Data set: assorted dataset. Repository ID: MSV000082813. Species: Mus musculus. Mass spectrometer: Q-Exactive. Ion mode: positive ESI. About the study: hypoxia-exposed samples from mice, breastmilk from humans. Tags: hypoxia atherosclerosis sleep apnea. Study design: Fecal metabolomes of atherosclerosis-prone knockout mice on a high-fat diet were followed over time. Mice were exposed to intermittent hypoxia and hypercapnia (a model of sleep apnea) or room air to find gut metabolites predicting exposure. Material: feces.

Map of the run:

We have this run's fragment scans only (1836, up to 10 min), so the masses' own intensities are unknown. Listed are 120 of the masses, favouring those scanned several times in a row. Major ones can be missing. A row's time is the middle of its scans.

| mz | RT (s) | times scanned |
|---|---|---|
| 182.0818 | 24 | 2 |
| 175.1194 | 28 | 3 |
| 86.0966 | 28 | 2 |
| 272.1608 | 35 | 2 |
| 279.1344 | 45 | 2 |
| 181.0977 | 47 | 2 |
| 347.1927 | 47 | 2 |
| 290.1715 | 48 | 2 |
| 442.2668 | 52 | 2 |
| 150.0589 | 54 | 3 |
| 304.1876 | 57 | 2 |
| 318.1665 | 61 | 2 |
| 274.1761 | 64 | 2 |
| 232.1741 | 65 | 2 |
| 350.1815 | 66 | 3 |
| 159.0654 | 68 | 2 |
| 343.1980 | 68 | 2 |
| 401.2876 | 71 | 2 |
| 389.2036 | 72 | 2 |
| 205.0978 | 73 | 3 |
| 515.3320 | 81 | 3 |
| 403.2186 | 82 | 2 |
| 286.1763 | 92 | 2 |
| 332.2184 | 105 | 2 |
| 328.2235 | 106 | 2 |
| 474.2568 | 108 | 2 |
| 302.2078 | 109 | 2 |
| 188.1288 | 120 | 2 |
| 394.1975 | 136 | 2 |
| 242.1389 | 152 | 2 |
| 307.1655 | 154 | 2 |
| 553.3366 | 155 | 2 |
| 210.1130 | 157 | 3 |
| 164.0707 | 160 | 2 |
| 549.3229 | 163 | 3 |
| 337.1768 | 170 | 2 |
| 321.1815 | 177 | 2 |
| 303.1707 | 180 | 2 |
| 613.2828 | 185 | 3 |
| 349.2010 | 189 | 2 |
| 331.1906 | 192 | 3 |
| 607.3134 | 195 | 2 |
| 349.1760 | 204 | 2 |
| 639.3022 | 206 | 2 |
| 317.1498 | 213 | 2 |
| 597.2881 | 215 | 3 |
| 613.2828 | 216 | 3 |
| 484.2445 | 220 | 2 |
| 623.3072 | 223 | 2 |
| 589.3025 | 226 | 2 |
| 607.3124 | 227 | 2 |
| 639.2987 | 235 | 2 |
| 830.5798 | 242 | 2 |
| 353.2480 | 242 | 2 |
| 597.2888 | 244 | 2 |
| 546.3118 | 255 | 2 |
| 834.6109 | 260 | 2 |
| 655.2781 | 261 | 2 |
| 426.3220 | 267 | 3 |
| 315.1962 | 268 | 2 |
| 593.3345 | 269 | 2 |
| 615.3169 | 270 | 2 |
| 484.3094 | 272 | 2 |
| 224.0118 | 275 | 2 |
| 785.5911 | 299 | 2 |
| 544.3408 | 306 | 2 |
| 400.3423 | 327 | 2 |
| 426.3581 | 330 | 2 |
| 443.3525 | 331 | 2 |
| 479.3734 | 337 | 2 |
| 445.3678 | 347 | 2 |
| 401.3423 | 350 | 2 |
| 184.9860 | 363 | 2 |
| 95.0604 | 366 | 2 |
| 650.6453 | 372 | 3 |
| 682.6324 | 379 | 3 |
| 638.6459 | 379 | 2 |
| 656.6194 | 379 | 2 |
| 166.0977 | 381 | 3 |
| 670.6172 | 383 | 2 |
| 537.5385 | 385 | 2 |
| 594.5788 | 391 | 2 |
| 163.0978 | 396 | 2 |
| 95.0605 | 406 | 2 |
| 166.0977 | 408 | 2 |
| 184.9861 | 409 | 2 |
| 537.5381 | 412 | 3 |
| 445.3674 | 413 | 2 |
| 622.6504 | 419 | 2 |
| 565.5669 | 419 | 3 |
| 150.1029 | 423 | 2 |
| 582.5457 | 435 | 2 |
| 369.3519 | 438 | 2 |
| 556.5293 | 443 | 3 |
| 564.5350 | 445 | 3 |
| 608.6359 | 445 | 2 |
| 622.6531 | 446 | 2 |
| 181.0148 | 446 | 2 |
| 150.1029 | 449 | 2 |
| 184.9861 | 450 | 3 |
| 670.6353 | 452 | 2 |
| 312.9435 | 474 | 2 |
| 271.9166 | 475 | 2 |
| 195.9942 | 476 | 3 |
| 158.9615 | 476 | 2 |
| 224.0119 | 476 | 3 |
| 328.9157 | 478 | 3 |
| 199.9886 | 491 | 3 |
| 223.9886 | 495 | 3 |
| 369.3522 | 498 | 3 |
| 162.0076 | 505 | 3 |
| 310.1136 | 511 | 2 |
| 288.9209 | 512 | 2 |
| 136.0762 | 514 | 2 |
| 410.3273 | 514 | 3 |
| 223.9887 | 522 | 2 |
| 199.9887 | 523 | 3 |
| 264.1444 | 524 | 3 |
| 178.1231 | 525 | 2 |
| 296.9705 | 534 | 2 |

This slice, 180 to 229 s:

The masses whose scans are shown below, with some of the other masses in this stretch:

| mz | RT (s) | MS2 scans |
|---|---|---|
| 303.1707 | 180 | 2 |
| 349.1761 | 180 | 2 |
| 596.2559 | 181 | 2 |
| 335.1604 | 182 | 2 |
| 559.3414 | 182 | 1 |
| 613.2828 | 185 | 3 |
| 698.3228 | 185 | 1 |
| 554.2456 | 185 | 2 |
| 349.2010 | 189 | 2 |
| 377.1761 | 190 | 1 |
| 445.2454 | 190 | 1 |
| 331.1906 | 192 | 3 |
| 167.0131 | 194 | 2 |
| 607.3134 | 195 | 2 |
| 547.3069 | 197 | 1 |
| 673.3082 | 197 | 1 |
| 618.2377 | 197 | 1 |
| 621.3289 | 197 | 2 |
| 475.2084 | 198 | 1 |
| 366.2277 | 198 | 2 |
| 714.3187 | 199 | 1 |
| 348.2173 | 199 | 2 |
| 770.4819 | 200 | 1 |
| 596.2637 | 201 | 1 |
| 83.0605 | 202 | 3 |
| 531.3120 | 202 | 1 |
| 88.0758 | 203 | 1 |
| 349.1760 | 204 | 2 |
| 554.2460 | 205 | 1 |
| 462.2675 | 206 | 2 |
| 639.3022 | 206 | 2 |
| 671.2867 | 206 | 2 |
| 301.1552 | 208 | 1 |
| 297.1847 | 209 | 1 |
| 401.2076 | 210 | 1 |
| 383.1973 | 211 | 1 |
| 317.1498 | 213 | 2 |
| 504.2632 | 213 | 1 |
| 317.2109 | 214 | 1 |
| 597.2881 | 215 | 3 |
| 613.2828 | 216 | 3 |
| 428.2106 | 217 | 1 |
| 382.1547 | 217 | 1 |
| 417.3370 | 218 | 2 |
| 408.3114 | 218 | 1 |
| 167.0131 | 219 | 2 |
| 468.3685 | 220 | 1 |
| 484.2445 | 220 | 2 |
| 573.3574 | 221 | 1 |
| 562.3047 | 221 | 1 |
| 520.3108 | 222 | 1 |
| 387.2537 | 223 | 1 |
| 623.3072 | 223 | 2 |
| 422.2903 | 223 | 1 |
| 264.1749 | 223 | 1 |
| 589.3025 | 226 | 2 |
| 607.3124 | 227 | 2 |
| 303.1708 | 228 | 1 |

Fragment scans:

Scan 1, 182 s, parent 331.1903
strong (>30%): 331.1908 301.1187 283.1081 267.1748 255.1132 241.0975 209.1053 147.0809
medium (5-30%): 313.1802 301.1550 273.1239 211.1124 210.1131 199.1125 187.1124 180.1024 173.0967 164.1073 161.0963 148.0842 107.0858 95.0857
Composition C20H27O4+; not identified further.

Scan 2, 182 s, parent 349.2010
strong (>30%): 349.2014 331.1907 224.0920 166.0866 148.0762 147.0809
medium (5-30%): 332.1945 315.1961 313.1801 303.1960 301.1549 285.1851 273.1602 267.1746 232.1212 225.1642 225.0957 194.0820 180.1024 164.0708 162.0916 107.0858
Composition C20H29O5+; not identified further. A better scan would help confirm this.

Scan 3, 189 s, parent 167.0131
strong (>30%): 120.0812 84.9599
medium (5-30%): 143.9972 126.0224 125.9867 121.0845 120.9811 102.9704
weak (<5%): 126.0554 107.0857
Reads as calcium adduct ion (CaC5H7N2O2+). A better scan would help confirm this. Estimated probability 0.84.

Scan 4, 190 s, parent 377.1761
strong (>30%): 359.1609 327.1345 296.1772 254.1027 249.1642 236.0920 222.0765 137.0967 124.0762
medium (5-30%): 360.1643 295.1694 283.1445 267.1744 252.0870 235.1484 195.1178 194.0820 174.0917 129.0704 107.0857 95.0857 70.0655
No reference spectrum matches. Formula: undetermined. Fragments with one fitting formula: 137.0967 C9H13O+, 129.0704 C10H9+, 124.0762 C7H10NO+, 107.0857 C8H11+, 95.0857 C7H11+, 70.0655 C4H8N+. Often a marker: 70.0655 (proline immonium); isomers are possible.

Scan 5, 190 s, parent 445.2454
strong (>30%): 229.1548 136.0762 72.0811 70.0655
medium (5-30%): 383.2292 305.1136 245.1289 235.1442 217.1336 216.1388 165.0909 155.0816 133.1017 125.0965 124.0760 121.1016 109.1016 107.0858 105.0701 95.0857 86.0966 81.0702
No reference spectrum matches. Ranked ion formulas (unconfirmed): C23H33N4O5+, score 0.33. Fragments with one fitting formula: 155.0816 C7H11N2O2+, 136.0762 C8H10NO+, 133.1017 C10H13+, 125.0965 C8H13O+, 124.0760 C7H10NO+, 121.1016 C9H13+, 109.1016 C8H13+, 107.0858 C8H11+, 105.0701 C8H9+, 95.0857 C7H11+, 86.0966 C5H12N+, 81.0702 C6H9+, 72.0811 C4H10N+, 70.0655 C4H8N+. Often a marker: 136.0762 (tyrosine immonium), 86.0966 (leucine or isoleucine immonium), 70.0655 (proline immonium); isomers are possible.

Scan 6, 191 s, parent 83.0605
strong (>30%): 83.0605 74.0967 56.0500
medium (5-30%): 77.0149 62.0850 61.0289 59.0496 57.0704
[M+H]+ of C4H6N2; best candidate, uncertain: Fomepizole, Cc1cn[nH]c1.

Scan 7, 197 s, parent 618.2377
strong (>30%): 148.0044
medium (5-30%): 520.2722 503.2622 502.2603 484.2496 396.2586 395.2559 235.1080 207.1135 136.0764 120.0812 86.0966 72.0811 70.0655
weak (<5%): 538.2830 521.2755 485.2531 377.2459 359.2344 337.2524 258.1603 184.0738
Tentatively 3-Sulfocholyltaurine, CC(CCC(=O)NCCS(=O)(=O)O)C1CCC2C3C(O)CC4CC(OS(=O)(=O)O)CCC4(C)C3CC(O)C12C or a related isomer (C26H45NO10S2, [M+Na]+). Estimated probability 0.51. Likely class: Steroids and steroid derivatives.
Candidates for C26H45NO10S2 [M+Na]+, with the chance of each: 3-Sulfocholyltaurine, CC(CCC(=O)NCCS(=O)(=O)O)C1CCC2C3C(O)CC4CC(OS(=O)(=O)O)CCC4(C)C3CC(O)C12C (14%); CC(CCC(=O)NCCS(=O)(=O)O)C1CCC2C3C(OS(=O)(=O)O)CC4CC(O)CCC4(C)C3CC(O)C12C (4%); not listed (82%)
Fragment ions: 70.0655 = C4H8N+; 72.0811 = C4H10N+; 86.0966 = C5H12N+; 120.0812 = C8H10N+; 136.0764 = C8H10NO+; 148.0044 = C2H7NNaO3S+; 520.2722 = C26H43NNaO6S+ loss of H2O4S

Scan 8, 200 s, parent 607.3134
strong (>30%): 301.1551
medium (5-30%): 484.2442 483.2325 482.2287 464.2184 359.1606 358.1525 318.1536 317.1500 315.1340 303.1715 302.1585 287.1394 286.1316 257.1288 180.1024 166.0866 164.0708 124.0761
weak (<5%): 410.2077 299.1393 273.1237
Likely formula C33H42N4O7 ([M+H]+, ion C33H43N4O7+). Estimated probability 0.71. Likely class: Tetrapyrroles and derivatives.
Fragment ions: 124.0761 = C7H10NO+; 164.0708 = C9H10NO2+; 166.0866 = C9H12NO2+; 180.1024 = C10H14NO2+; 257.1288 = C15H17N2O2+; 273.1237 = C15H17N2O3+; 287.1394 = C16H19N2O3+; 299.1393 = C17H19N2O3+; 301.1551 = C17H21N2O3+; 303.1715 = C17H23N2O3+; 315.1340 = C17H19N2O4+; 317.1500 = C17H21N2O4+; 359.1606 = C19H23N2O5+; 410.2077 = C23H28N3O4+; 464.2184 = C26H30N3O5+; 482.2287 = C26H32N3O6+; 484.2442 = C26H34N3O6+

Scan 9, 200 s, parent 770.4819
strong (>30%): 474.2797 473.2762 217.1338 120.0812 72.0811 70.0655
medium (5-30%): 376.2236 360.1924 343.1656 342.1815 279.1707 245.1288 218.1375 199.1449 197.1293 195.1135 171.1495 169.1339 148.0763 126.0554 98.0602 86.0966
Likely formula C40H63N7O8 ([M+H]+, ion C40H64N7O8+). Estimated probability 0.84. Likely class: Polypeptides.
Candidates for C40H63N7O8 [M+H]+, with the chance of each: CC(C)CC(NC(=O)C(Cc1ccccc1)NC(=O)C1CCCN1C(=O)C1CCCN1C(=O)C(NC(=O)C(NC(=O)C(N)C(C)C)C(C)C)C(C)C)C(=O)O (in silico) (13%); CCC(C)C(NC(=O)C(Cc1ccccc1)NC(=O)C1CCCN1C(=O)C1CCCN1C(=O)C(NC(=O)C(NC(=O)C(N)C(C)C)C(C)C)C(C)C)C(=O)O (in silico) (3%); not listed (84%)
Fragment ions: 70.0655 = C4H8N+; 72.0811 = C4H10N+; 86.0966 = C5H12N+; 98.0602 = C5H8NO+; 120.0812 = C8H10N+; 126.0554 = C6H8NO2+; 148.0763 = C9H10NO+; 169.1339 = C9H17N2O+; 171.1495 = C9H19N2O+; 195.1135 = C10H15N2O2+; 197.1293 = C10H17N2O2+; 199.1449 = C10H19N2O2+; 217.1338 = C13H17N2O+; 245.1288 = C14H17N2O2+; 279.1707 = C15H23N2O3+; 342.1815 = C19H24N3O3+; 343.1656 = C19H23N2O4+; 360.1924 = C19H26N3O4+; 376.2236 = C20H30N3O4+; 473.2762 = C25H37N4O5+

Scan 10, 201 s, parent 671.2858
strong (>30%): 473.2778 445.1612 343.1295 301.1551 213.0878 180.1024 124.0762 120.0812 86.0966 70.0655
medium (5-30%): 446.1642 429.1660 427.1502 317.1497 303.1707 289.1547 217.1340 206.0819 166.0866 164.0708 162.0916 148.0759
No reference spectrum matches. Ranked ion formulas (unconfirmed): C31H47N2O12S+, score 0.18. Fragments with one fitting formula: 124.0762 C7H10NO+, 120.0812 C8H10N+, 86.0966 C5H12N+, 70.0655 C4H8N+. Often a marker: 120.0812 (phenylalanine immonium), 86.0966 (leucine or isoleucine immonium), 70.0655 (proline immonium); isomers are possible.

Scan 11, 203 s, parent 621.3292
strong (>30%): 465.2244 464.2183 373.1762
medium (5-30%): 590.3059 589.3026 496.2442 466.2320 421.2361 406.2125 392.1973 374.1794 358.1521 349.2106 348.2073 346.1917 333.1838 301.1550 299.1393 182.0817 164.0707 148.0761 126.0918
Tentative composition C34H45N4O7+. Estimated probability 0.74.
Fragment ions: 126.0918 = C7H12NO+; 148.0761 = C9H10NO+; 164.0707 = C9H10NO2+; 182.0817 = C9H12NO3+; 299.1393 = C17H19N2O3+; 301.1550 = C17H21N2O3+; 346.1917 = C22H24N3O+; 348.2073 = C22H26N3O+; 373.1762 = C20H25N2O5+; 392.1973 = C23H26N3O3+; 406.2125 = C24H28N3O3+; 421.2361 = C22H33N2O6+; 464.2183 = C26H30N3O5+; 496.2442 = C27H34N3O6+; 589.3026 = C33H41N4O6+ loss of CH4O

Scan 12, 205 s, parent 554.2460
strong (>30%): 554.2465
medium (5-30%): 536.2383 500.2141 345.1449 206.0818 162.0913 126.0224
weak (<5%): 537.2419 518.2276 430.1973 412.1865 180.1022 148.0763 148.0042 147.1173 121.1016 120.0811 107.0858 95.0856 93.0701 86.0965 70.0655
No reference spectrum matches. Formula: undetermined. Precursor loses 3 H2O to 500.2141. Fragments with one fitting formula: 147.1173 C11H15+, 121.1016 C9H13+, 120.0811 C8H10N+, 107.0858 C8H11+, 95.0856 C7H11+, 93.0701 C7H9+, 86.0965 C5H12N+, 70.0655 C4H8N+. Often a marker: 120.0811 (phenylalanine immonium), 70.0655 (proline immonium); isomers are possible.

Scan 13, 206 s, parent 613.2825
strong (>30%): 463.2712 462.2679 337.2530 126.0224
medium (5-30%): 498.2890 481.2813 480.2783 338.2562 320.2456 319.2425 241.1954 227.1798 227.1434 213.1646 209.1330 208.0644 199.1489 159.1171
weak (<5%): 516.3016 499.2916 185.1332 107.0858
Composition C26H49N2O10S2+; not identified further. Estimated probability 0.99. Likely class: Steroids and steroid derivatives.
Fragment ions: 107.0858 = C8H11+; 126.0224 = C2H8NO3S+; 159.1171 = C12H15+; 185.1332 = C14H17+; 199.1489 = C15H19+; 208.0644 = C7H14NO4S+; 213.1646 = C16H21+; 227.1434 = C16H19O+; 227.1798 = C17H23+; 241.1954 = C18H25+; 516.3016 = C26H46NO7S+ loss of H3NO3S

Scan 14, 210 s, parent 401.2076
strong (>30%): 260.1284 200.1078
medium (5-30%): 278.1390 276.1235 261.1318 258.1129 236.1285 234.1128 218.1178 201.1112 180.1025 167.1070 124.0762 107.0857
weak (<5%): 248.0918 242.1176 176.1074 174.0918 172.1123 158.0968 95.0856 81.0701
Tentative composition C22H29N2O5+. Estimated probability 0.54.
Fragment ions: 81.0701 = C6H9+; 95.0856 = C7H11+; 107.0857 = C8H11+; 124.0762 = C7H10NO+; 167.1070 = C10H15O2+; 180.1025 = C10H14NO2+; 200.1078 = C13H14NO+; 218.1178 = C13H16NO2+; 234.1128 = C13H16NO3+; 236.1285 = C13H18NO3+; 242.1176 = C15H16NO2+; 258.1129 = C15H16NO3+; 260.1284 = C15H18NO3+; 276.1235 = C15H18NO4+; 278.1390 = C15H20NO4+

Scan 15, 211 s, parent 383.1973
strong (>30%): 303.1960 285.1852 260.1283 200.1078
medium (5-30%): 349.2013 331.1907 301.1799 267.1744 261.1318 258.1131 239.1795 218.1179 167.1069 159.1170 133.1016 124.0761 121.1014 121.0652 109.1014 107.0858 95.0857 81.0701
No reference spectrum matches. Ranked ion formulas (unconfirmed): C22H27N2O4+, score 0.79. Top candidate: [M+H]+ of C22H26N2O4. Assuming C22H27N2O4+: assigned ions: 301.1799 C19H25O3+, 285.1852 C19H25O2+, 267.1744 C19H23O+, 260.1283 C15H18NO3+, 258.1131 C15H16NO3+, 239.1795 C18H23+, 218.1179 C13H16NO2+, 200.1078 C13H14NO+, 167.1069 C10H15O2+, 159.1170 C12H15+, 133.1016 C10H13+, 124.0761 C7H10NO+, 121.1014 C9H13+, 121.0652 C8H9O+, 109.1014 C8H13+, 107.0858 C8H11+, 95.0857 C7H11+, 81.0701 C6H9+.

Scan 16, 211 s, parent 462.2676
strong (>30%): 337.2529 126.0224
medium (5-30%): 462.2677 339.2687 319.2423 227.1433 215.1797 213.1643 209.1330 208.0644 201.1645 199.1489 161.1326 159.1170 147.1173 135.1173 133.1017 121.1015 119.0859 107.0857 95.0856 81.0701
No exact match. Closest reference: (((7a,12b)-7,12-dihydroxy-24-oxocholan-24-yl)amino)ethanesulfonic acid, CC(CCC(=O)NCCS(=O)(=O)O)C1CCC2C3C(O)CC4CCCCC4(C)C3CC(O)C12C ([M+H-2H2O]+ 464.2829), shifted by -2.0157 (-H2). Ion formula C26H40NO4S+. The formula is firmer than the structure.
Fragment ions: 81.0701 = C6H9+; 95.0856 = C7H11+; 107.0857 = C8H11+; 119.0859 = C9H11+; 121.1015 = C9H13+; 126.0224 = C2H8NO3S+; 133.1017 = C10H13+; 135.1173 = C10H15+; 147.1173 = C11H15+; 159.1170 = C12H15+; 161.1326 = C12H17+; 199.1489 = C15H19+; 201.1645 = C15H21+; 208.0644 = C7H14NO4S+; 209.1330 = C16H17+; 213.1643 = C16H21+; 215.1797 = C16H23+; 227.1433 = C16H19O+; 319.2423 = C24H31+; 337.2529 = C24H33O+; 339.2687 = C24H35O+; 462.2677 = C26H40NO4S+ precursor

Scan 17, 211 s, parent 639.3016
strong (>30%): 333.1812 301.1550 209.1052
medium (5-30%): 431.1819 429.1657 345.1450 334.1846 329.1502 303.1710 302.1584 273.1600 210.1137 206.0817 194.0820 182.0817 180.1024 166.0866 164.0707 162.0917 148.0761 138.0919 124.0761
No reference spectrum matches. Formula: undetermined. Fragments with one fitting formula: 138.0919 C8H12NO+, 124.0761 C7H10NO+.

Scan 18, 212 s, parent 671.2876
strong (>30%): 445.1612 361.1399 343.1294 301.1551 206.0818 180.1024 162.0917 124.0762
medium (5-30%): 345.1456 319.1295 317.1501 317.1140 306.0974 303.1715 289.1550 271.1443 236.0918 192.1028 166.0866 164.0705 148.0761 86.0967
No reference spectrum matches. Formula: undetermined. Fragments with one fitting formula: 124.0762 C7H10NO+, 86.0967 C5H12N+. Often a marker: 86.0967 (leucine or isoleucine immonium); isomers are possible.

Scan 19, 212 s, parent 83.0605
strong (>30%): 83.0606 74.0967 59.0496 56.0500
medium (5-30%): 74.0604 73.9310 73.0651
[M+H]+ of C4H6N2; best candidate, uncertain: Fomepizole, Cc1cn[nH]c1.

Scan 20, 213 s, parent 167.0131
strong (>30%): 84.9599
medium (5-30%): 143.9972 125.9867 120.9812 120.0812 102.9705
Reads as calcium adduct ion (CaC5H7N2O2+). Estimated probability 0.86.

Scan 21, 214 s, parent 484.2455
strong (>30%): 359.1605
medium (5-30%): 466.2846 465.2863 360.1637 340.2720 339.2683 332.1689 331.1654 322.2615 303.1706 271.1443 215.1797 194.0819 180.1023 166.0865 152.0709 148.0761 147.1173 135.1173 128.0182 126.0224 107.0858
Likely formula C26H33N3O6 ([M+H]+, ion C26H34N3O6+). A better scan would help confirm this. Estimated probability 0.86.
Fragment ions: 107.0858 = C8H11+; 135.1173 = C10H15+; 147.1173 = C11H15+; 148.0761 = C9H10NO+; 152.0709 = C8H10NO2+; 166.0865 = C9H12NO2+; 180.1023 = C10H14NO2+; 194.0819 = C10H12NO3+; 215.1797 = C16H23+; 271.1443 = C16H19N2O2+; 303.1706 = C17H23N2O3+; 331.1654 = C18H23N2O4+; 359.1605 = C19H23N2O5+

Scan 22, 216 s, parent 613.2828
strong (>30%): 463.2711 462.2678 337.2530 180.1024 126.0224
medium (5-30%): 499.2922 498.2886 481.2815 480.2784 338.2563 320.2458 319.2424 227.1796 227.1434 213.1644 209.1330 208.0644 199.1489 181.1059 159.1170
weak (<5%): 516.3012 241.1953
Composition C26H49N2O10S2+; not identified further. Estimated probability 0.99. Likely class: Steroids and steroid derivatives.
Fragment ions: 126.0224 = C2H8NO3S+; 159.1170 = C12H15+; 180.1024 = C10H14NO2+; 199.1489 = C15H19+; 208.0644 = C7H14NO4S+; 213.1644 = C16H21+; 227.1434 = C16H19O+; 227.1796 = C17H23+; 241.1953 = C18H25+; 516.3012 = C26H46NO7S+ loss of H3NO3S

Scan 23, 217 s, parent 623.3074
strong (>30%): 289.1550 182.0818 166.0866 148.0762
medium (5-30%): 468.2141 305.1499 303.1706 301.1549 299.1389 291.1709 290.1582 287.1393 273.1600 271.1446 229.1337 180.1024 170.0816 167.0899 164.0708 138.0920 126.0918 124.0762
Likely formula C33H42N4O8 ([M+H]+, ion C33H43N4O8+). Estimated probability 0.79. Likely class: Tetrapyrroles and derivatives.
Fragment ions: 124.0762 = C7H10NO+; 126.0918 = C7H12NO+; 138.0920 = C8H12NO+; 148.0762 = C9H10NO+; 164.0708 = C9H10NO2+; 166.0866 = C9H12NO2+; 170.0816 = C8H12NO3+; 180.1024 = C10H14NO2+; 182.0818 = C9H12NO3+; 229.1337 = C14H17N2O+; 271.1446 = C16H19N2O2+; 273.1600 = C16H21N2O2+; 287.1393 = C16H19N2O3+; 289.1550 = C16H21N2O3+; 291.1709 = C16H23N2O3+; 299.1389 = C17H19N2O3+; 301.1549 = C17H21N2O3+; 303.1706 = C17H23N2O3+; 305.1499 = C16H21N2O4+; 468.2141 = C25H30N3O6+

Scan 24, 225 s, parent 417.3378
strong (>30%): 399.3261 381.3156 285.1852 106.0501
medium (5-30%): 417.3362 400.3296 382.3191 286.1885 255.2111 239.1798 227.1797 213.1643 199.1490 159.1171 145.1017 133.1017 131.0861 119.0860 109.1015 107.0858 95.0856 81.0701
Likely formula C27H48O5 ([M+H-2H2O]+, ion C27H45O3+). Estimated probability 0.86.
Candidates for C27H48O5 [M+H-2H2O]+, with the chance of each: CC(CO)CC(O)CC(C)C1CCC2C3C(O)CC4CC(O)CCC4(C)C3CC(O)C12C (6%); Latimerol, CC(CCCC(CO)CO)C1CCC2C3C(O)CC4CC(O)CCC4(C)C3CC(O)C12C (5%); 5beta-Bufol, CC(CCCC(C)(O)CO)C1CCC2C3C(O)CC4CC(O)CCC4(C)C3CC(O)C12C (4%); not listed (85%)
Fragment ions: 81.0701 = C6H9+; 95.0856 = C7H11+; 107.0858 = C8H11+; 109.1015 = C8H13+; 119.0860 = C9H11+; 131.0861 = C10H11+; 133.1017 = C10H13+; 145.1017 = C11H13+; 159.1171 = C12H15+; 199.1490 = C15H19+; 213.1643 = C16H21+; 227.1797 = C17H23+; 255.2111 = C19H27+; 381.3156 = C27H41O+ loss of 2 H2O; 399.3261 = C27H43O2+ loss of H2O; 417.3362 = C27H45O3+ precursor

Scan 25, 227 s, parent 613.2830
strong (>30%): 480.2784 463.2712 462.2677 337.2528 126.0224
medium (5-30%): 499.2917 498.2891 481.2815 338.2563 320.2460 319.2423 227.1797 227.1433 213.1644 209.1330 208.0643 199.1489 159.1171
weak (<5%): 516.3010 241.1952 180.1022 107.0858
Composition C26H49N2O10S2+; not identified further.

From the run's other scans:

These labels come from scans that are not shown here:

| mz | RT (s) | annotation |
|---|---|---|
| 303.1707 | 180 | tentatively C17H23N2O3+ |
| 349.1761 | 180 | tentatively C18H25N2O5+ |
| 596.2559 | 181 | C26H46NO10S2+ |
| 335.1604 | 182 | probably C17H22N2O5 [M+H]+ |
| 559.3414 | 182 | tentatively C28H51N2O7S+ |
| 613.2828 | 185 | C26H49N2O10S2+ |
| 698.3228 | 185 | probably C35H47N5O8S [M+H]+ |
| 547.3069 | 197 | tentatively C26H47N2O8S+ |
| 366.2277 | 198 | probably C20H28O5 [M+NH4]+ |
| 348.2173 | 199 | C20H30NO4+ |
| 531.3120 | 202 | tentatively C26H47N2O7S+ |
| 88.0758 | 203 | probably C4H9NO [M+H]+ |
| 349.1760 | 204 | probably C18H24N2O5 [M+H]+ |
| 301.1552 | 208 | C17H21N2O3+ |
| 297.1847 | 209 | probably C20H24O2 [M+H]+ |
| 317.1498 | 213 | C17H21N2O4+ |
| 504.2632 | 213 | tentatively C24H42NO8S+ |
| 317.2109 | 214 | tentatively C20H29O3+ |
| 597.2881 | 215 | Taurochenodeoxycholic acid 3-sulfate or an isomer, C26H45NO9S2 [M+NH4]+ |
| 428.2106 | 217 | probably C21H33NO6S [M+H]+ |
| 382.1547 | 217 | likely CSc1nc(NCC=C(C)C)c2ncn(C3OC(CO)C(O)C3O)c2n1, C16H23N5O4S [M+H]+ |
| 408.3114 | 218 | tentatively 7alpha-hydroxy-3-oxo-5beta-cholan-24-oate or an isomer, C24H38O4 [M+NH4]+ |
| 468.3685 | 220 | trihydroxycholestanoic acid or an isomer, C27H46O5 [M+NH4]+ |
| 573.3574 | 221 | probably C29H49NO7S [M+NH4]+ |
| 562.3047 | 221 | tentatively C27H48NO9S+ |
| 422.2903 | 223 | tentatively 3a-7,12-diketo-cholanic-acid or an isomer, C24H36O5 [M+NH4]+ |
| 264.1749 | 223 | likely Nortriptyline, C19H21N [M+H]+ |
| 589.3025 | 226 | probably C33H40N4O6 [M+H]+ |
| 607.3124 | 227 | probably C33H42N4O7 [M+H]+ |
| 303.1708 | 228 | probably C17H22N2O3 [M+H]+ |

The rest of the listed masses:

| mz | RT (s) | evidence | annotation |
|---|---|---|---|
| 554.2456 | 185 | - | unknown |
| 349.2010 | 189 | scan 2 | probably C20H29O5+ |
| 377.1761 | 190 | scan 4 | unknown |
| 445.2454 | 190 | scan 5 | unknown |
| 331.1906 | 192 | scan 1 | probably C20H27O4+ |
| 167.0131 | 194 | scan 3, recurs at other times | probably a calcium adduct ion (perhaps background, or a peak's tail) |
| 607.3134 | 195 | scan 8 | probably C33H42N4O7 [M+H]+ |
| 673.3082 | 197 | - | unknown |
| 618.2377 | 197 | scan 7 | tentatively 3-Sulfocholyltaurine or an isomer, C26H45NO10S2 [M+Na]+ |
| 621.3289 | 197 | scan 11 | tentatively C34H45N4O7+ |
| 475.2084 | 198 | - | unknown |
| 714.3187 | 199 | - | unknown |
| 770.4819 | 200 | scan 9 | probably C40H63N7O8 [M+H]+ |
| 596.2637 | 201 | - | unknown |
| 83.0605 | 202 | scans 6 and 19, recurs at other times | tentatively Fomepizole, C4H6N2 [M+H]+ (perhaps background, or a peak's tail) |
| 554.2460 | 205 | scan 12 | unknown |
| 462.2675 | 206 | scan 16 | C26H40NO4S+ |
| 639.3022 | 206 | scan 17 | unknown |
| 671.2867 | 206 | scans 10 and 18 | unknown |
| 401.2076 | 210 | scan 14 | tentatively C22H29N2O5+ |
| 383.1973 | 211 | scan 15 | unknown |
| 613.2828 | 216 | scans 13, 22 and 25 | C26H49N2O10S2+ |
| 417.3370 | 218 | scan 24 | probably C27H48O5 [M+H-2H2O]+ |
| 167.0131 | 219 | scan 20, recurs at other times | probably a calcium adduct ion (perhaps background, or a peak's tail) |
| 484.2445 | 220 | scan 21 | probably C26H33N3O6 [M+H]+ |
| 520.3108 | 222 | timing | probably [M+H-2H2O]+ of the molecule that gives 573.3574 (C29H49NO7S) |
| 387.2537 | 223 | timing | probably [M+H-H2O]+ of the molecule that gives 422.2903 (tentatively 3a-7,12-diketo-cholanic-acid or an isomer) |
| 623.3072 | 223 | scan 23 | probably C33H42N4O8 [M+H]+ |

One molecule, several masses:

- At 221 s, 2 masses probably come from one molecule, C29H49NO7S: 573.3574 [M+NH4]+ and 520.3108 [M+H-2H2O]+.
- At 223 s, 2 masses probably come from one molecule, tentatively 3a-7,12-diketo-cholanic-acid or an isomer (C24H36O5): 422.2903 [M+NH4]+ and 387.2537 [M+H-H2O]+.